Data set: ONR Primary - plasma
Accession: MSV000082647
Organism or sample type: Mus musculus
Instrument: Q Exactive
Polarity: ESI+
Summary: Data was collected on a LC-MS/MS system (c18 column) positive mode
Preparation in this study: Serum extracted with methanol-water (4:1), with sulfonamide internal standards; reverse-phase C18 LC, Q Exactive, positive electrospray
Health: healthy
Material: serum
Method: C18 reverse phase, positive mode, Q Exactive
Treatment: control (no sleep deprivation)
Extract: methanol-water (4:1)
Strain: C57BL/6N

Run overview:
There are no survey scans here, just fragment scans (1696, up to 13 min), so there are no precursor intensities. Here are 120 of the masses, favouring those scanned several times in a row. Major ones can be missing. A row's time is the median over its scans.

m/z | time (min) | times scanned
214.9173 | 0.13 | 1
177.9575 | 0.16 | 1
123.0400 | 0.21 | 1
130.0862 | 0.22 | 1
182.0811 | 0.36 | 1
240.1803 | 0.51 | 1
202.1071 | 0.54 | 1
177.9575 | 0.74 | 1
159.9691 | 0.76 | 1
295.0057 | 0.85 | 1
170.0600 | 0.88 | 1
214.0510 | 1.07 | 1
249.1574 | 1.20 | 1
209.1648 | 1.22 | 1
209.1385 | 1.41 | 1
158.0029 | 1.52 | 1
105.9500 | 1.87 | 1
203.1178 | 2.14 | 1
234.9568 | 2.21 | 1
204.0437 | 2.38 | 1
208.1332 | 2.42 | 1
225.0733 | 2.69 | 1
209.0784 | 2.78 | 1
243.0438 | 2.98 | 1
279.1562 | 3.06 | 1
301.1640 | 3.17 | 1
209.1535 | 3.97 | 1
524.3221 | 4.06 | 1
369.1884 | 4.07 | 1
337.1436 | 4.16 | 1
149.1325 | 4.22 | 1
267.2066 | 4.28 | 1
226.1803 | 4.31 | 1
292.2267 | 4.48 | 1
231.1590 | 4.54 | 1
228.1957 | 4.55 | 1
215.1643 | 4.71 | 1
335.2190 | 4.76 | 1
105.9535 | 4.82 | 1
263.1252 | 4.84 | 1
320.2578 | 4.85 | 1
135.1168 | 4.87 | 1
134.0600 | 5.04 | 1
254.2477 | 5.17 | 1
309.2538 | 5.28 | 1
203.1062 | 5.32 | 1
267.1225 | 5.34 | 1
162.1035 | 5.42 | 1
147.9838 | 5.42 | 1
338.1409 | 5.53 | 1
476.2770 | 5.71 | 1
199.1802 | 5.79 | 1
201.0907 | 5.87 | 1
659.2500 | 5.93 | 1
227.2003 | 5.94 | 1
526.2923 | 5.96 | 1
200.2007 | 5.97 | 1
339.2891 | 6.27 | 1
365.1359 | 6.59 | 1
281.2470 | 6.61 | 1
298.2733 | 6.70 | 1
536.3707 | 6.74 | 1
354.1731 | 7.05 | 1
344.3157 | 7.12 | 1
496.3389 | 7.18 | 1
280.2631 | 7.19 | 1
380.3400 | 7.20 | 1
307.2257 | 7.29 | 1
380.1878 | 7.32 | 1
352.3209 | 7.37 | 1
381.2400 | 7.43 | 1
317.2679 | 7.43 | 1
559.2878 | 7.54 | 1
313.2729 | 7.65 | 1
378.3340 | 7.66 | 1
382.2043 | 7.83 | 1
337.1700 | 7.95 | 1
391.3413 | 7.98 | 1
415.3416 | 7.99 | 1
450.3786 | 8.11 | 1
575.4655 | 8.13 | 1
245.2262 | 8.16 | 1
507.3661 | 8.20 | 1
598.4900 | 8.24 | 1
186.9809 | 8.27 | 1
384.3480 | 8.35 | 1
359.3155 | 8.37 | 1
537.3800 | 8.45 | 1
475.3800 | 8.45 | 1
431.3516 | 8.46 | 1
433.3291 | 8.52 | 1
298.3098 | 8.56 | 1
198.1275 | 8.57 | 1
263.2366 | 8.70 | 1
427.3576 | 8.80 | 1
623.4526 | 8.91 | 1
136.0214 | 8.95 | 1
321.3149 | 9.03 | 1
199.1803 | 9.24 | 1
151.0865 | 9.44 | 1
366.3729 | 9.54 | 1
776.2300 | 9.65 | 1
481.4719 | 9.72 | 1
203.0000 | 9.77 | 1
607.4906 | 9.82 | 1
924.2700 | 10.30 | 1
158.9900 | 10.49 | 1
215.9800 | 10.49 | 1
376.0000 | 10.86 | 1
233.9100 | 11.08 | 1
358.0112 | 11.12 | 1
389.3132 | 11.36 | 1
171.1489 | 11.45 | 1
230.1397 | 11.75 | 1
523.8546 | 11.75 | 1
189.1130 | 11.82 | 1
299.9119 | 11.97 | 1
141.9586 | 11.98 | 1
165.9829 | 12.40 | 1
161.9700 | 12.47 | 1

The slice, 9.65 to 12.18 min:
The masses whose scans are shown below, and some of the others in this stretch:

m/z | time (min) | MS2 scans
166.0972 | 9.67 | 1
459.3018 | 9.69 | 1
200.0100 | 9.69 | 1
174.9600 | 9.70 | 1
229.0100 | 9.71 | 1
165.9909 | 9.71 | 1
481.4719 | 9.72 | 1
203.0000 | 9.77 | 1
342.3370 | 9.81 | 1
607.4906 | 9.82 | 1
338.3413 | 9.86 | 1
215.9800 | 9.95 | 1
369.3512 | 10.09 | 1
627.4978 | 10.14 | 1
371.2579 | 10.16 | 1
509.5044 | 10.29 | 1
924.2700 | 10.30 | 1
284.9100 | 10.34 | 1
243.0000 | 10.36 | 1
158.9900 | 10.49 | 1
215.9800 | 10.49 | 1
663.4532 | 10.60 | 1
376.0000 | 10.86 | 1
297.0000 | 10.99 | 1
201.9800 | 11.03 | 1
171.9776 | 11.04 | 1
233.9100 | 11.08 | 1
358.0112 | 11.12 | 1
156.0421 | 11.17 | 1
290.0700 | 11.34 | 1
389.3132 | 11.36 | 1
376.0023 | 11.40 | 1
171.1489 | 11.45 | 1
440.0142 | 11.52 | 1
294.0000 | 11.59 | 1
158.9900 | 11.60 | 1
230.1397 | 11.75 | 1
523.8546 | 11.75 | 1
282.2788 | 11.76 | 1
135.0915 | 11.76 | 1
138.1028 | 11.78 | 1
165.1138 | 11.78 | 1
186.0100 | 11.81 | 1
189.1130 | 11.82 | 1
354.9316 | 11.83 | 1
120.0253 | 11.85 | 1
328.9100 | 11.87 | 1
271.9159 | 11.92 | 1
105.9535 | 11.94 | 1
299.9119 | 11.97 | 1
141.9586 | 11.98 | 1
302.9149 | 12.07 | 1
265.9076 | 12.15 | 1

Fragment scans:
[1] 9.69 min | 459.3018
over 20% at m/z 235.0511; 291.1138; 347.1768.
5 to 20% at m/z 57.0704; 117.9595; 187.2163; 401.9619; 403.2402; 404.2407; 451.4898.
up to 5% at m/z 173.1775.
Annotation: Fragments: 347.1768 C20H28O3P+, 291.1138 C16H20O3P+, 235.0511 C12H12O3P+. Ion C28H44O3P+, likely [M+H]+ of C28H43O3P; structure open. Likely class: Benzene and substituted derivatives.
Structure candidates for C28H43O3P [M+H]+, most likely first:
  bis(2,4-ditert-butylphenyl) hydrogen phosphite, CC(C)(C)c1ccc(OP(O)Oc2ccc(C(C)(C)C)cc2C(C)(C)C)c(C(C)(C)C)c1 (29%)
  bis(3,5-ditert-butylphenyl) hydrogen phosphite, CC(C)(C)c1cc(OP(O)Oc2cc(C(C)(C)C)cc(C(C)(C)C)c2)cc(C(C)(C)C)c1 (3%)
  bis(3,4-ditert-butylphenyl) hydrogen phosphite, CC(C)(C)c1ccc(OP(O)Oc2ccc(C(C)(C)C)c(C(C)(C)C)c2)cc1C(C)(C)C (3%)
  something else (65%)

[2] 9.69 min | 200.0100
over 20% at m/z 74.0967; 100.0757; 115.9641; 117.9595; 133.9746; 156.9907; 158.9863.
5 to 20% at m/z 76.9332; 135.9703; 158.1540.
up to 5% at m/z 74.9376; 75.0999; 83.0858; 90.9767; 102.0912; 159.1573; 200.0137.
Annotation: Likely inorganic or metal-containing ion.

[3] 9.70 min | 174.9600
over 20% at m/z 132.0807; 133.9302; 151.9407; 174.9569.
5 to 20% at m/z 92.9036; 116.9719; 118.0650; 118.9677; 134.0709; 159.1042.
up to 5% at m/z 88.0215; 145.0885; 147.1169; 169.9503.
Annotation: Likely inorganic or metal-containing ion. A better scan would help confirm this.

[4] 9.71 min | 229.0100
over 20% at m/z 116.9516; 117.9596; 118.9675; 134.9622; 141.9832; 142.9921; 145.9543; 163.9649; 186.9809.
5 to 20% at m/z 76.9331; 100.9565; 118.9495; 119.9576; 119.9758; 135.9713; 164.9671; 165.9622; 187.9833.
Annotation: Likely inorganic or metal-containing ion.

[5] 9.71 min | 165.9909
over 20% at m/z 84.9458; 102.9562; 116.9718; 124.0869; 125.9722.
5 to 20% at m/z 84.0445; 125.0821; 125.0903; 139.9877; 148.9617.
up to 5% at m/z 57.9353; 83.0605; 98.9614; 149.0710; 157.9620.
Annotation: Likely inorganic or metal-containing ion.

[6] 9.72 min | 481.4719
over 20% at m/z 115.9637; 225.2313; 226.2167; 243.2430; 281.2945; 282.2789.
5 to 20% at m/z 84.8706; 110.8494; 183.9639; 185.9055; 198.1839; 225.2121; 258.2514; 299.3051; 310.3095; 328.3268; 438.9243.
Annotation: Fragments: 282.2789 C18H36NO+, 226.2167 C14H28NO+. Ion C30H61N2O2+, likely [M+H]+ of C30H60N2O2; structure open.
Structure candidates for C30H60N2O2 [M+H]+, most likely first:
  CCCCCCCCCCCCCCCC(=O)NCCNC(=O)CCCCCCCCCCC (in silico) (18%)
  something else (82%)

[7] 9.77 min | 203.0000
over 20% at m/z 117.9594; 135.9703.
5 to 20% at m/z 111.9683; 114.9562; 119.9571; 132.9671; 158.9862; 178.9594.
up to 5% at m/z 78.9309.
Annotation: Likely inorganic or metal-containing ion.

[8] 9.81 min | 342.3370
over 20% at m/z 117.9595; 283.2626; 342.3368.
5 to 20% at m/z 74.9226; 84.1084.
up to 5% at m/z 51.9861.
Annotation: Ion formula probably C21H44NO2+.

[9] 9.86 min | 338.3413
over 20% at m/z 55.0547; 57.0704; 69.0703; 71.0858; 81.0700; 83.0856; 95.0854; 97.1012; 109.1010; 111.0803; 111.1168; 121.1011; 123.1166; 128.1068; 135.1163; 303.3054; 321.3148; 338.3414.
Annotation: Assigned product ions: 97.1012 C7H13+, 83.0856 C6H11+. Ion C22H44NO+, likely [M+H]+ of C22H43NO; structure open. Likely class: Fatty Acyls.

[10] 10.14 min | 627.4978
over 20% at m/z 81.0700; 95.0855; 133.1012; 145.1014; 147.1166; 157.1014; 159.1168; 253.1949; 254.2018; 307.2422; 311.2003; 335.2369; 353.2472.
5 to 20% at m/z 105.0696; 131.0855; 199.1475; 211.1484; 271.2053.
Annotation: Assigned ions: 353.2472 C24H33O2+, 253.1949 C19H25+. Ion formula probably C40H67O5+.
Structure candidates for C40H66O5 [M+H]+, most likely first:
  CCCCCCCCCCCCCCCC(=O)OC1CCC2(C)C(CC(=O)C3C2CCC2(C)C(C(C)C=CC(=O)O)CCC32)C1 (in silico) (10%)
  something else (90%)

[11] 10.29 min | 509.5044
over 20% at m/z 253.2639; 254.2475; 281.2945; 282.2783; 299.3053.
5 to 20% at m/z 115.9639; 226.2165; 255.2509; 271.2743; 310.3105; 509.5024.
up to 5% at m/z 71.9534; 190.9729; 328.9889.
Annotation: Ion C32H65N2O2+, likely [M+H]+ of C32H64N2O2; structure open. Likely class: Fatty Acyls.
Structure candidates for C32H64N2O2 [M+H]+, most likely first:
  N-[2-(tetradecanoylamino)ethyl]hexadecanamide, CCCCCCCCCCCCCCCC(=O)NCCNC(=O)CCCCCCCCCCCCC (50%)
  something else (50%)

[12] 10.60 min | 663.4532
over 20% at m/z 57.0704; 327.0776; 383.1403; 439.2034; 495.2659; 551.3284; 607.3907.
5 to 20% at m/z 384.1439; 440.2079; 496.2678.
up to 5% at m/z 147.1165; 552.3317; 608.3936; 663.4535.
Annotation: Peaks explained: 551.3284 C34H48O4P+, 495.2659 C30H40O4P+, 439.2034 C26H32O4P+, 383.1403 C22H24O4P+. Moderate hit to Tris(2,4-di-tert-butylphenyl)phosphate, c1(OP(=O)(Oc2ccc(C(C)(C)C)cc2C(C)(C)C)Oc2ccc(C(C)(C)C)cc2C(C)(C)C)ccc(C(C)(C)C)cc1C(C)(C)C; C42H63O4P as [M+H]+. The formula is firmer than the structure. (Organic phosphoric acids and derivatives)

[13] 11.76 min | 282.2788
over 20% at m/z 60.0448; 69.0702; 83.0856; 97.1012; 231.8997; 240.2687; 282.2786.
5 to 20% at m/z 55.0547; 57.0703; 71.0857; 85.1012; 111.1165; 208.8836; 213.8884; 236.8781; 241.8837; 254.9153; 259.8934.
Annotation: Peaks explained: 240.2687 C16H34N+, 97.1012 C7H13+, 83.0856 C6H11+, 69.0702 C5H9+. Ion formula C18H36NO+; adduct and structure open.
Structure candidates, most likely first:
  CCCCCCC=CCCCCCCCCNC(C)=O as [M+H]+ (in silico) (9%)
  N-[(2S,3R)-3-hydroxyhexadecan-2-yl]acetamide, CCCCCCCCCCCCCC(O)C(C)NC(C)=O as [M+H-H2O]+ (3%)
  something else (88%)

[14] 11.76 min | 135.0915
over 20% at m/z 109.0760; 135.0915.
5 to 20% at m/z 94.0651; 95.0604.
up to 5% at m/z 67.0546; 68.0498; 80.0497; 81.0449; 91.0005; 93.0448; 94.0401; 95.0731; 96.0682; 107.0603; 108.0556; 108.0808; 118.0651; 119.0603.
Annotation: Fragment formulas: 109.0760 C6H9N2+, 94.0651 C6H8N+. Ion formula C8H11N2+; adduct and structure open.

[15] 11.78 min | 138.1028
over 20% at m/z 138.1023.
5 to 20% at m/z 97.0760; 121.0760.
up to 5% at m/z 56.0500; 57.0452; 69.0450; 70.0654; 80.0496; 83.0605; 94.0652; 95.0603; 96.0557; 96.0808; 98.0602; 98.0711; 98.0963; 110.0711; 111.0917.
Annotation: Assigned product ions: 121.0760 C7H9N2+, 97.0760 C5H9N2+, 57.0452 C2H5N2+. Ion formula C7H12N3+; adduct and structure open.

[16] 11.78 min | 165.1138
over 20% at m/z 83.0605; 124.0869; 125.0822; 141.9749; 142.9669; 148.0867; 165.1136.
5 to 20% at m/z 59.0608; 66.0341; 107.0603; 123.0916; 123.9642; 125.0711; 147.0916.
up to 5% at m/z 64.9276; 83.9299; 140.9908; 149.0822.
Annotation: Assigned ions: 148.0867 C8H10N3+, 125.0822 C5H9N4+, 124.0869 C6H10N3+, 83.0605 C4H7N2+. Ion formula C8H13N4+; adduct and structure open.

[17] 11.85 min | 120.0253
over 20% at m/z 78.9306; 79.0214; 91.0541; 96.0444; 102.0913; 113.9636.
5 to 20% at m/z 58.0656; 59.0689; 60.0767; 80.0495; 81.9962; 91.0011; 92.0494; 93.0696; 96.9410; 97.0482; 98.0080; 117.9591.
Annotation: Unassigned.

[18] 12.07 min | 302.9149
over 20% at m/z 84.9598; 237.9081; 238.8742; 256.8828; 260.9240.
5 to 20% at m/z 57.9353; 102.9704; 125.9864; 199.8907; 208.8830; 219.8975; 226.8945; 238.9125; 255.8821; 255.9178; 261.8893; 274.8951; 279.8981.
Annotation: Likely inorganic or metal-containing ion.

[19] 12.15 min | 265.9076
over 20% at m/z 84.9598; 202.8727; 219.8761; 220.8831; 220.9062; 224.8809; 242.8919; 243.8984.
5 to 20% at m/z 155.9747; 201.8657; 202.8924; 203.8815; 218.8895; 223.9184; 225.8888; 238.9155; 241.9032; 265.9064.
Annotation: Likely inorganic or metal-containing ion.

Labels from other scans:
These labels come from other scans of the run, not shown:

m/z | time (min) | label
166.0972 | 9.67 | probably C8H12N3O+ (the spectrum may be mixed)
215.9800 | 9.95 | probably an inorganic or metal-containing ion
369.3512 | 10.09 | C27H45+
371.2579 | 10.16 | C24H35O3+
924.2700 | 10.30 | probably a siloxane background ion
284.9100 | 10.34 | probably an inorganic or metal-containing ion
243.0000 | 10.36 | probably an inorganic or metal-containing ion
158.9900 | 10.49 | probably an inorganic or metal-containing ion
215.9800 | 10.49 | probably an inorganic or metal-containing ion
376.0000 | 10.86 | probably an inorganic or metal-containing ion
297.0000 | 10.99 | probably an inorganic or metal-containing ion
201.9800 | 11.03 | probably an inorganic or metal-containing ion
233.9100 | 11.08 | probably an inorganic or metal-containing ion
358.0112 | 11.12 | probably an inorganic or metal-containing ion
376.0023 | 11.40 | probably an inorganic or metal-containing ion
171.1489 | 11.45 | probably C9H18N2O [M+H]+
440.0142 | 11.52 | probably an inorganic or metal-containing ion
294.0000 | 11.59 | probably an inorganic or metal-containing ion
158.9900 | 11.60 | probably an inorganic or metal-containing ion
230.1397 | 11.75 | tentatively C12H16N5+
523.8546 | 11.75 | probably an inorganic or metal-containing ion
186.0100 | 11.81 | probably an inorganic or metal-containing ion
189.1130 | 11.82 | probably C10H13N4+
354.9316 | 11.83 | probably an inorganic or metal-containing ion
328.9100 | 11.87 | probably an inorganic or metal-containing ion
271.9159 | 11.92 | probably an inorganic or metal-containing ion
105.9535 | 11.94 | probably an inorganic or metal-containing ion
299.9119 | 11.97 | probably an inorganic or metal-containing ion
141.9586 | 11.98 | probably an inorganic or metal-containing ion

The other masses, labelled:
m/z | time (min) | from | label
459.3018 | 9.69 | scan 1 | probably C28H43O3P [M+H]+
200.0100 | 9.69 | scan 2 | probably an inorganic or metal-containing ion
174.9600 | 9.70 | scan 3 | probably an inorganic or metal-containing ion
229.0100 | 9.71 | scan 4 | probably an inorganic or metal-containing ion
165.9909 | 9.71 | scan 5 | probably an inorganic or metal-containing ion
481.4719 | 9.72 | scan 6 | probably C30H60N2O2 [M+H]+
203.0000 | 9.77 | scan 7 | probably an inorganic or metal-containing ion
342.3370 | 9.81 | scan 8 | tentatively C21H44NO2+
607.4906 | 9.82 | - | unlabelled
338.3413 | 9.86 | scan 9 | probably C22H43NO [M+H]+
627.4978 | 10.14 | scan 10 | tentatively C40H67O5+
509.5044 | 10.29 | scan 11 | probably C32H64N2O2 [M+H]+
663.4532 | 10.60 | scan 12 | tentatively Tris(2,4-di-tert-butylphenyl)phosphate or an isomer, C42H63O4P [M+H]+, usually a lab contaminant
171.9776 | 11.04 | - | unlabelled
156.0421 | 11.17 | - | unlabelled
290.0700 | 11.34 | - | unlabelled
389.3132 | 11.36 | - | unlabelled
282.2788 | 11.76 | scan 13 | C18H36NO+
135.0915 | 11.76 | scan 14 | C8H11N2+
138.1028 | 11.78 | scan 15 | C7H12N3+
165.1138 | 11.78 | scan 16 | C8H13N4+
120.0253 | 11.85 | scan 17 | unlabelled
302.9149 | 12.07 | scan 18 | probably an inorganic or metal-containing ion
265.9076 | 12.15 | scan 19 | probably an inorganic or metal-containing ion